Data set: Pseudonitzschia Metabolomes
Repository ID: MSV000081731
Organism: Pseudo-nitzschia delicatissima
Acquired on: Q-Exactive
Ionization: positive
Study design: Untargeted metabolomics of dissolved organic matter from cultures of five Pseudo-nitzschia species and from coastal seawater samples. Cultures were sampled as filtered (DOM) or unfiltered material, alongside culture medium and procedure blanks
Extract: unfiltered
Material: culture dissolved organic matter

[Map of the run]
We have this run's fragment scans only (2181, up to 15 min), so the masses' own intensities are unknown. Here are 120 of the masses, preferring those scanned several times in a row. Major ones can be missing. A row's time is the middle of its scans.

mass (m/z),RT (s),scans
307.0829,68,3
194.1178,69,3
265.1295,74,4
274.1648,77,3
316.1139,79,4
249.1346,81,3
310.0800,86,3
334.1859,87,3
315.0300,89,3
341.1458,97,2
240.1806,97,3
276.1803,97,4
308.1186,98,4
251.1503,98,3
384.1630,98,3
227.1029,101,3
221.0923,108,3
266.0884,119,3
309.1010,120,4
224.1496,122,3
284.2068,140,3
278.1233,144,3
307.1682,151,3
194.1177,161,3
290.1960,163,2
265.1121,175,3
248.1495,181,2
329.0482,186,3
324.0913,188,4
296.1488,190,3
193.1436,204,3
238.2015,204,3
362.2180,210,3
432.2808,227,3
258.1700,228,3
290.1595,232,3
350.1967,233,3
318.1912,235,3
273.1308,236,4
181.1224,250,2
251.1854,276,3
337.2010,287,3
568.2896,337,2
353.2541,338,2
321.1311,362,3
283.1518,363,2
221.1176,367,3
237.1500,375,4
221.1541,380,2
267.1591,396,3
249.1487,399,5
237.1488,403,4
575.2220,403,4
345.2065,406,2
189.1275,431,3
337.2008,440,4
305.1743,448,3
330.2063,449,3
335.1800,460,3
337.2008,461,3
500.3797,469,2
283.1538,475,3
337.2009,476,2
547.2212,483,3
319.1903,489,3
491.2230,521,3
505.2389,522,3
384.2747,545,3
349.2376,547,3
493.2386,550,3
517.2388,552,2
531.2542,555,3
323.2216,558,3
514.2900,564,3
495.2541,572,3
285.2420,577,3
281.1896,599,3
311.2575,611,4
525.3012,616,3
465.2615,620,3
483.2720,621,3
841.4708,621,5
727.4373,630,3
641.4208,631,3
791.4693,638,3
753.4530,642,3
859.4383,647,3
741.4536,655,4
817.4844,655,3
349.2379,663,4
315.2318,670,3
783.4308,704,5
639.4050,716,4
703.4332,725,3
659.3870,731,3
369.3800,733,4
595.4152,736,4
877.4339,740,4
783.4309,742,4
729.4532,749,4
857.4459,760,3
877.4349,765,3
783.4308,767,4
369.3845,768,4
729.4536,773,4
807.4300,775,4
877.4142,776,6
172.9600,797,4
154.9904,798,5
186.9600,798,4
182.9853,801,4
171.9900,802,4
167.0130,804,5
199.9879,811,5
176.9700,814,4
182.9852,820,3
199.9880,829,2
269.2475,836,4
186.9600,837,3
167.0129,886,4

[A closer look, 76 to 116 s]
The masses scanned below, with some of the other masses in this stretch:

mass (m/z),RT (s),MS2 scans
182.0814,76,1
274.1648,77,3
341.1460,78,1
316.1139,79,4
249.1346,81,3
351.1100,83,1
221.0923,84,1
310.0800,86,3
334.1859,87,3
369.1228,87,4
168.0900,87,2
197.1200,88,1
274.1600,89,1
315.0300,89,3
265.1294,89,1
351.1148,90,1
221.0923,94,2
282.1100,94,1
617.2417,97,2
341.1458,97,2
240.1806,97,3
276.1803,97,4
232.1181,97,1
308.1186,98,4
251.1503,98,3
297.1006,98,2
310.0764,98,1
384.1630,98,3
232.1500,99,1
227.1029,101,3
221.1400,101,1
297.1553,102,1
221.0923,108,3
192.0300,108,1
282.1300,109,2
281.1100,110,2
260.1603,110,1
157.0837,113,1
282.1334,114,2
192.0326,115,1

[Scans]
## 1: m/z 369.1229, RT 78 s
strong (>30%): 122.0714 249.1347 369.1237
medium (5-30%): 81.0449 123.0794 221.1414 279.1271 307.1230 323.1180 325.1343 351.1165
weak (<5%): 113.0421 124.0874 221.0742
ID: Ion formula probably C15H21N4O5S+. This scan alone may not settle the call.
Annotated peaks: 81.0449 = C4H5N2+; 113.0421 = C6H9S+; 122.0714 = C6H8N3+; 123.0794 = C6H9N3+•; 124.0874 = C6H10N3+; 221.0742 = C11H13N2OS+ loss of C4H8N2O4; 221.1414 = C13H19NO2+•; 249.1347 = C12H17N4O2+ loss of C3H4O3S; 279.1271 = C13H19N4OS+ loss of C2H2O4; 307.1230 = C14H19N4O2S+ loss of CH2O3; 323.1180 = C14H19N4O3S+ loss of CH2O2; 325.1343 = C14H21N4O3S+ loss of CO2; 369.1237 = C15H21N4O5S+ precursor

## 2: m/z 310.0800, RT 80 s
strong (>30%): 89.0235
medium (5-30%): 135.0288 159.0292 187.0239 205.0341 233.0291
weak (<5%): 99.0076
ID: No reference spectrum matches. Candidate ion formulas, none certain: C9H17N3O7P+, score 0.24. Low-mass fragments fit 159.0292 C6H7O5+, 89.0235 C3H5O3+.

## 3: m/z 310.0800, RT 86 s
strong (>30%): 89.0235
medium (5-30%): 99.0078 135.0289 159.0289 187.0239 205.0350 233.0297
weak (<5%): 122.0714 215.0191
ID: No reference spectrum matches. Candidate ion formulas, none certain: C9H17N3O7P+, score 0.33. Low-mass fragments fit 159.0289 C6H7O5+, 99.0078 C4H3O3+, 89.0235 C3H5O3+.

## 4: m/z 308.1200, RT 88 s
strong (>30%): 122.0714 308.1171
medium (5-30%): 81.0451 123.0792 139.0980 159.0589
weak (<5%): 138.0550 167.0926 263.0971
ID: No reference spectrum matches. No confident formula. Low-mass fragments fit 122.0714 C6H8N3+, 81.0451 C4H5N2+.

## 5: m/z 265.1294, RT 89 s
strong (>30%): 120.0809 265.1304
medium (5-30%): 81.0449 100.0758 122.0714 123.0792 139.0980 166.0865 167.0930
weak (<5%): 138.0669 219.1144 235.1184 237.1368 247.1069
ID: Composition C12H17N4O3+; not identified further. This scan alone may not settle the call.
Annotated peaks: 81.0449 = C4H5N2+ loss of C8H12N2O3; 100.0758 = C5H10NO+ loss of C7H7N3O2; 120.0809 = C8H10N+ loss of C4H7N3O3; 122.0714 = C6H8N3+ loss of C6H9NO3; 123.0792 = C6H9N3+•; 138.0669 = C6H8N3O+ loss of C6H9NO2; 139.0980 = C6H11N4+ loss of C6H6O3; 166.0865 = C9H12NO2+ loss of C3H5N3O; 167.0930 = C7H11N4O+ loss of C5H6O2; 235.1184 = C11H15N4O2+ loss of CH2O; 265.1304 = C12H17N4O3+ precursor

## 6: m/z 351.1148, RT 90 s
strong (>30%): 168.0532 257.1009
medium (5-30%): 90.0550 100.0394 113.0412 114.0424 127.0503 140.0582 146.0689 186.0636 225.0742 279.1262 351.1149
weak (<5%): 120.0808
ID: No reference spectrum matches. No confident formula. Low-mass fragments fit 127.0503 C5H7N2O2+, 100.0394 C4H6NO2+, 90.0550 C3H8NO2+.

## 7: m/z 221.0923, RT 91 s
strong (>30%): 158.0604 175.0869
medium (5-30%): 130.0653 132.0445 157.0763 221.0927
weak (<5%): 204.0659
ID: Tentatively Oxindolylalanine, NC(CC1C(=O)Nc2ccccc21)C(=O)O (C11H12N2O3, [M+H]+). Likely class: Indoles and derivatives.
Candidates for C11H12N2O3 [M+H]+, with the chance of each: Oxindolylalanine, NC(CC1C(=O)Nc2ccccc21)C(=O)O 64%; O=C(O)C1CC2c3ccccc3NOC2N1 4%; 2-(3-amino-2-oxo-3,4-dihydro-1H-quinolin-4-yl)acetic acid, NC1C(=O)Nc2ccccc2C1CC(=O)O 4%; O=C(O)C1CC2(O)c3ccccc3NC2N1 3%; none of these 25%
Annotated peaks: 130.0653 = C9H8N+ loss of C2H5NO3; 132.0445 = C8H6NO+ loss of C3H7NO2; 157.0763 = C10H9N2+ loss of CH2O2 + H2O; 158.0604 = C10H8NO+ loss of CH5NO2; 175.0869 = C10H11N2O+ loss of CH2O2; 221.0927 = C11H13N2O3+ precursor

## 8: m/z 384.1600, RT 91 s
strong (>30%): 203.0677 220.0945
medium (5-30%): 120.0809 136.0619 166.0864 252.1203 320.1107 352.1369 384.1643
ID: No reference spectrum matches. No confident formula. Low-mass fragments fit 136.0619 C5H6N5+, 120.0809 C8H10N+. Often a marker: 136.0619 (protonated adenine), 120.0809 (phenylalanine immonium); isomers are possible.

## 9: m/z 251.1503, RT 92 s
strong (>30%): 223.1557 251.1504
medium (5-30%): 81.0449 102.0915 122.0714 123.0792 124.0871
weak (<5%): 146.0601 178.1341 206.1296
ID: Likely formula C12H18N4O2 ([M+H]+, ion C12H19N4O2+). Likely class: Diazines.
Candidates for C12H18N4O2 [M+H]+, with the chance of each: CC(=CCCO)N(C=O)Cc1cnc(C)nc1N 19%; CCC(=O)C(C)N(C=O)Cc1cnc(C)nc1N (in silico) 9%; none of these 72%
Annotated peaks: 81.0449 = C4H5N2+ loss of C8H14N2O2; 102.0915 = C5H12NO+ loss of C7H7N3O; 122.0714 = C6H8N3+ loss of C6H11NO2; 123.0792 = C6H9N3+•; 124.0871 = C6H10N3+ loss of C6H9NO2; 206.1296 = C11H16N3O+ loss of CH3NO; 223.1557 = C11H19N4O+ loss of CO; 251.1504 = C12H19N4O2+ precursor

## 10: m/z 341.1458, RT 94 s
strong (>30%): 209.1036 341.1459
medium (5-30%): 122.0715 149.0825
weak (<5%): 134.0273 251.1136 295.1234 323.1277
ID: Ion formula probably C14H21N4O6+.
Annotated peaks: 122.0715 = C6H8N3+; 149.0825 = C7H9N4+ loss of C7H12O6; 209.1036 = C9H13N4O2+ loss of C5H8O4; 341.1459 = C14H21N4O6+ precursor

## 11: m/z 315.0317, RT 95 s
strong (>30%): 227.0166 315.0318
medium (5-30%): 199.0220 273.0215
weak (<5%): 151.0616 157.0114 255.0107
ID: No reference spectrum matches. Candidate ion formulas, none certain: C11H12ClN4O3S+, score 0.39; C16H11O5S+, score 0.22. Precursor loses C2H2O to 273.0215.

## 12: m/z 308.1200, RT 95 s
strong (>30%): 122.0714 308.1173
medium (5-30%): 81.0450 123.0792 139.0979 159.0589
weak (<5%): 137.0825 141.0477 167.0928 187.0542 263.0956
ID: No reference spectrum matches. No confident formula. Low-mass fragments fit 122.0714 C6H8N3+, 81.0450 C4H5N2+.

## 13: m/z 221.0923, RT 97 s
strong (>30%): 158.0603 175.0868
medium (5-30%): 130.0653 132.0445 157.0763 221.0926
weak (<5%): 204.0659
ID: Tentatively Oxindolylalanine, NC(CC1C(=O)Nc2ccccc21)C(=O)O (C11H12N2O3, [M+H]+). Likely class: Indoles and derivatives.
Candidates for C11H12N2O3 [M+H]+, with the chance of each: Oxindolylalanine, NC(CC1C(=O)Nc2ccccc21)C(=O)O 64%; O=C(O)C1CC2c3ccccc3NOC2N1 4%; 2-(3-amino-2-oxo-3,4-dihydro-1H-quinolin-4-yl)acetic acid, NC1C(=O)Nc2ccccc2C1CC(=O)O 4%; O=C(O)C1CC2(O)c3ccccc3NC2N1 3%; none of these 25%
Annotated peaks: 130.0653 = C9H8N+ loss of C2H5NO3; 132.0445 = C8H6NO+ loss of C3H7NO2; 157.0763 = C10H9N2+ loss of CH2O2 + H2O; 158.0603 = C10H8NO+ loss of CH5NO2; 175.0868 = C10H11N2O+ loss of CH2O2; 204.0659 = C11H10NO3+ loss of NH3; 221.0926 = C11H13N2O3+ precursor

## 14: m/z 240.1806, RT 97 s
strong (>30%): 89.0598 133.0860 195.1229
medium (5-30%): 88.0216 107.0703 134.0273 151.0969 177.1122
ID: [M+NH4]+ of C10H22O5, probably 3,6,9,12-Tetraoxatetradecan-1-ol, CCOCCOCCOCCOCCO. Likely class: Organooxygen compounds.
Candidates for C10H22O5 [M+NH4]+, with the chance of each: 3,6,9,12-Tetraoxatetradecan-1-ol, CCOCCOCCOCCOCCO 72%; none of these 28%
Annotated peaks: 89.0598 = C4H9O2+; 107.0703 = C4H11O3+ loss of C6H15NO2; 151.0969 = C6H15O4+ loss of C4H11NO; 177.1122 = C8H17O4+; 195.1229 = C8H19O5+ loss of C2H7N

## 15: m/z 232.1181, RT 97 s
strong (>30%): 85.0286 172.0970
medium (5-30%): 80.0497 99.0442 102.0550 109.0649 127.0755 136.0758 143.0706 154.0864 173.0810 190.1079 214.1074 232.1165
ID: Likely formula C10H17NO5 ([M+H]+, ion C10H18NO5+).
Annotated peaks: 80.0497 = C5H6N+ loss of C5H12O5; 85.0286 = C4H5O2+ loss of C6H13NO3; 99.0442 = C5H7O2+ loss of C5H11NO3; 102.0550 = C4H8NO2+ loss of C6H10O3; 109.0649 = C7H9O+ loss of C3H9NO4; 127.0755 = C7H11O2+ loss of C3H7NO3; 136.0758 = C8H10NO+; 143.0706 = C7H11O3+ loss of C3H7NO2; 154.0864 = C8H12NO2+ loss of C2H6O3; 172.0970 = C8H14NO3+ loss of C2H4O2; 173.0810 = C8H13O4+ loss of C2H5NO; 190.1079 = C8H16NO4+ loss of C2H2O; 214.1074 = C10H16NO4+ loss of H2O; 232.1165 = C10H18NO5+ precursor

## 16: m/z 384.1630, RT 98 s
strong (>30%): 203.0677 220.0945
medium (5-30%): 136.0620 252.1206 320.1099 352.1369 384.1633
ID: Ion formula probably C16H27NNaO8+. Another ion of the same compound would help confirm this.
Annotated peaks: 203.0677 = C10H12NaO3+ loss of C6H15NO5; 220.0945 = C10H15NNaO3+ loss of C6H12O5; 252.1206 = C11H19NNaO4+ loss of C5H8O4; 352.1369 = C15H23NNaO7+ loss of CH4O; 384.1633 = C16H27NNaO8+ precursor

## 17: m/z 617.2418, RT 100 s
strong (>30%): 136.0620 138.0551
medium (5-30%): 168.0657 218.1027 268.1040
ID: Ion formula probably C24H37N6O13+. Likely class: Purine nucleosides.
Annotated peaks: 136.0620 = C5H6N5+; 138.0551 = C7H8NO2+; 168.0657 = C8H10NO3+; 218.1027 = C9H16NO5+

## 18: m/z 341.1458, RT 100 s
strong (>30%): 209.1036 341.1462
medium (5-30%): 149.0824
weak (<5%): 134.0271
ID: Ion formula probably C14H21N4O6+.
Annotated peaks: 149.0824 = C7H9N4+ loss of C7H12O6; 209.1036 = C9H13N4O2+ loss of C5H8O4; 341.1462 = C14H21N4O6+ precursor

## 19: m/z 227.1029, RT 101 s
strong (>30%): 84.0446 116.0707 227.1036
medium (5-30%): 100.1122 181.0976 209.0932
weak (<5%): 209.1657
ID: [M+H]+ of C10H14N2O4; a weak lead is PyroGlu-Pro, O=C1CCC(C(=O)N2CCCC2C(=O)O)N1 or something close to it. Likely class: Carboxylic acids and derivatives.
Annotated peaks: 84.0446 = C4H6NO+ loss of C6H9NO3; 116.0707 = C5H10NO2+ loss of C5H5NO2; 181.0976 = C9H13N2O2+ loss of CH2O2; 209.0932 = C10H13N2O3+ loss of H2O; 227.1036 = C10H15N2O4+ precursor

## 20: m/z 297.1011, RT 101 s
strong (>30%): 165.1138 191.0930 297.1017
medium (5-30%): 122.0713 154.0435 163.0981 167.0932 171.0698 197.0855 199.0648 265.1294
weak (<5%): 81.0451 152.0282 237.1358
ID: Likely formula C12H16N4O3S ([M+H]+, ion C12H17N4O3S+).
Annotated peaks: 122.0713 = C6H8N3+ loss of C6H9NO3S; 154.0435 = C6H8N3S+ loss of C6H9NO3; 163.0981 = C8H11N4+ loss of C4H6O3S; 165.1138 = C8H13N4+ loss of C4H4O3S; 167.0932 = C7H11N4O+ loss of C5H6O2S; 171.0698 = C6H11N4S+ loss of C6H6O3; 191.0930 = C9H11N4O+ loss of C3H6O2S; 197.0855 = C8H13N4S+ loss of C4H4O3; 199.0648 = C7H11N4OS+ loss of C5H6O2; 265.1294 = C12H17N4O3+ loss of S; 297.1017 = C12H17N4O3S+ precursor

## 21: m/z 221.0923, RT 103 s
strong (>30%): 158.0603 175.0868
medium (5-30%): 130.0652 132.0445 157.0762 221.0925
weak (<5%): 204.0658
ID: Tentatively Oxindolylalanine, NC(CC1C(=O)Nc2ccccc21)C(=O)O (C11H12N2O3, [M+H]+). Likely class: Indoles and derivatives.
Candidates for C11H12N2O3 [M+H]+, with the chance of each: Oxindolylalanine, NC(CC1C(=O)Nc2ccccc21)C(=O)O 64%; O=C(O)C1CC2c3ccccc3NOC2N1 4%; 2-(3-amino-2-oxo-3,4-dihydro-1H-quinolin-4-yl)acetic acid, NC1C(=O)Nc2ccccc2C1CC(=O)O 4%; O=C(O)C1CC2(O)c3ccccc3NC2N1 3%; none of these 25%
Annotated peaks: 130.0652 = C9H8N+ loss of C2H5NO3; 132.0445 = C8H6NO+ loss of C3H7NO2; 157.0762 = C10H9N2+ loss of CH2O2 + H2O; 158.0603 = C10H8NO+ loss of CH5NO2; 175.0868 = C10H11N2O+ loss of CH2O2; 221.0925 = C11H13N2O3+ precursor

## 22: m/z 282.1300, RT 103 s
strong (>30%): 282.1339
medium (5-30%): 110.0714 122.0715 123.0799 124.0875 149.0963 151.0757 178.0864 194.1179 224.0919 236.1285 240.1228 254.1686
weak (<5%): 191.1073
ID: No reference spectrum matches. No confident formula.

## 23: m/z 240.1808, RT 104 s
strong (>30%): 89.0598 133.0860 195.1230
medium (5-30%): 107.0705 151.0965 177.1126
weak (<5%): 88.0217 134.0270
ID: [M+NH4]+ of C10H22O5, probably 3,6,9,12-Tetraoxatetradecan-1-ol, CCOCCOCCOCCOCCO. Likely class: Organooxygen compounds.
Candidates for C10H22O5 [M+NH4]+, with the chance of each: 3,6,9,12-Tetraoxatetradecan-1-ol, CCOCCOCCOCCOCCO 73%; none of these 27%
Annotated peaks: 89.0598 = C4H9O2+; 107.0705 = C4H11O3+ loss of C6H15NO2; 151.0965 = C6H15O4+ loss of C4H11NO; 177.1126 = C8H17O4+; 195.1230 = C8H19O5+ loss of C2H7N

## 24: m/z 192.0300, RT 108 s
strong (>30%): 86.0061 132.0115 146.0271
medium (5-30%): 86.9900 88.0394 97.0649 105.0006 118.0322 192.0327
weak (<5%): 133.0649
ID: Likely formula C6H9NO4S ([M+H]+, ion C6H10NO4S+). Likely class: Carboxylic acids and derivatives.
Annotated peaks: 86.0061 = C3H4NS+ loss of C3H6O4; 86.9900 = C3H3OS+ loss of C3H7NO3; 88.0394 = C3H6NO2+ loss of C3H4O2S; 97.0649 = C6H9O+ loss of HNO3S; 105.0006 = C3H5O2S+ loss of C3H5NO2; 118.0322 = C4H8NOS+ loss of C2H2O3; 132.0115 = C4H6NO2S+ loss of C2H4O2; 146.0271 = C5H8NO2S+ loss of CH2O2; 192.0327 = C6H10NO4S+ precursor

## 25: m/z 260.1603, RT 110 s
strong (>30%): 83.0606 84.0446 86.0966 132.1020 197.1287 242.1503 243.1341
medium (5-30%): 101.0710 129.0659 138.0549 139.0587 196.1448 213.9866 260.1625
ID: Likely formula C11H21N3O4 ([M+H]+, ion C11H22N3O4+). Likely class: Carboxylic acids and derivatives.
Candidates for C11H21N3O4 [M+H]+, with the chance of each: Gln-Ile, CCC(C)C(NC(=O)C(N)CCC(N)=O)C(=O)O 10%; Gln-Leu, CC(C)CC(NC(=O)C(N)CCC(N)=O)C(=O)O 6%; none of these 84%
Annotated peaks: 83.0606 = C4H7N2+ loss of C7H15NO4; 84.0446 = C4H6NO+ loss of C7H16N2O3; 86.0966 = C5H12N+ loss of C6H10N2O4; 101.0710 = C4H9N2O+ loss of C7H13NO3; 129.0659 = C5H9N2O2+ loss of C6H13NO2; 132.1020 = C6H14NO2+ loss of C5H8N2O2; 138.0549 = C7H8NO2+; 196.1448 = C10H18N3O+ loss of CH2O2 + H2O; 197.1287 = C10H17N2O2+ loss of CH5NO2; 242.1503 = C11H20N3O3+ loss of H2O; 243.1341 = C11H19N2O4+ loss of NH3; 260.1625 = C11H22N3O4+ precursor

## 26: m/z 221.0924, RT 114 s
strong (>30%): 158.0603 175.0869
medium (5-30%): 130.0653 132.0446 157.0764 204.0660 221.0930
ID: Tentatively Oxindolylalanine, NC(CC1C(=O)Nc2ccccc21)C(=O)O (C11H12N2O3, [M+H]+). Likely class: Indoles and derivatives.
Candidates for C11H12N2O3 [M+H]+, with the chance of each: Oxindolylalanine, NC(CC1C(=O)Nc2ccccc21)C(=O)O 64%; O=C(O)C1CC2c3ccccc3NOC2N1 4%; 2-(3-amino-2-oxo-3,4-dihydro-1H-quinolin-4-yl)acetic acid, NC1C(=O)Nc2ccccc2C1CC(=O)O 4%; O=C(O)C1CC2(O)c3ccccc3NC2N1 3%; none of these 25%
Annotated peaks: 130.0653 = C9H8N+ loss of C2H5NO3; 132.0446 = C8H6NO+ loss of C3H7NO2; 157.0764 = C10H9N2+ loss of CH2O2 + H2O; 158.0603 = C10H8NO+ loss of CH5NO2; 175.0869 = C10H11N2O+ loss of CH2O2; 204.0660 = C11H10NO3+ loss of NH3; 221.0930 = C11H13N2O3+ precursor

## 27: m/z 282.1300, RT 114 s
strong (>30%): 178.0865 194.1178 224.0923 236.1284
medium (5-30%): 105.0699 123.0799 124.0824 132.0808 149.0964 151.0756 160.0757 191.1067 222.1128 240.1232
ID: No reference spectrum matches. No confident formula. Low-mass fragments fit 132.0808 C9H10N+, 105.0699 C8H9+.

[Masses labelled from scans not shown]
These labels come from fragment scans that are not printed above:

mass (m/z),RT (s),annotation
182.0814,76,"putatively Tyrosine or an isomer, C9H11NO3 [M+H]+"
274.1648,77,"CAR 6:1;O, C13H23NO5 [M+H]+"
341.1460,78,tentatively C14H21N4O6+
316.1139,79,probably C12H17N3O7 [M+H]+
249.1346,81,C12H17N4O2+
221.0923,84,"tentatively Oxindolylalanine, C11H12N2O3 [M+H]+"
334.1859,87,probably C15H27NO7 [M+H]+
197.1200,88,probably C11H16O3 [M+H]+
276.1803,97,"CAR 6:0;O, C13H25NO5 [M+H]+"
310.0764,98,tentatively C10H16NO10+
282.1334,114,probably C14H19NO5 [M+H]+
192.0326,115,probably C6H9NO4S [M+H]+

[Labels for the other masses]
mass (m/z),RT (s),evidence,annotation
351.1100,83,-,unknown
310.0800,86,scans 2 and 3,unknown
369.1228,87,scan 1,tentatively C15H21N4O5S+
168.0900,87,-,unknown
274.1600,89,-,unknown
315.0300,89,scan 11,unknown
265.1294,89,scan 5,probably C12H17N4O3+
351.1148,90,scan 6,unknown
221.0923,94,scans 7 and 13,"tentatively Oxindolylalanine, C11H12N2O3 [M+H]+"
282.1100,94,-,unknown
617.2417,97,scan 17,tentatively C24H37N6O13+
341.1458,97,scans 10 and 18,tentatively C14H21N4O6+
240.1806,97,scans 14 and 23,"likely 3,6,9,12-Tetraoxatetradecan-1-ol, C10H22O5 [M+NH4]+, usually a lab contaminant"
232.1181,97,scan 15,probably C10H17NO5 [M+H]+
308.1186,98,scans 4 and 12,unknown
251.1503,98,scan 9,probably C12H18N4O2 [M+H]+
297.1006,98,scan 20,probably C12H16N4O3S [M+H]+
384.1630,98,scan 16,tentatively C16H27NNaO8+
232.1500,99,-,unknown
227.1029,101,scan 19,"tentatively PyroGlu-Pro or an isomer, C10H14N2O4 [M+H]+"
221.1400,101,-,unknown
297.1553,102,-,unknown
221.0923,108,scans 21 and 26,"tentatively Oxindolylalanine, C11H12N2O3 [M+H]+"
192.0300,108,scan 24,probably C6H9NO4S [M+H]+
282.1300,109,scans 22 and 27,unknown
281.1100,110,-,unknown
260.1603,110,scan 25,probably C11H21N3O4 [M+H]+
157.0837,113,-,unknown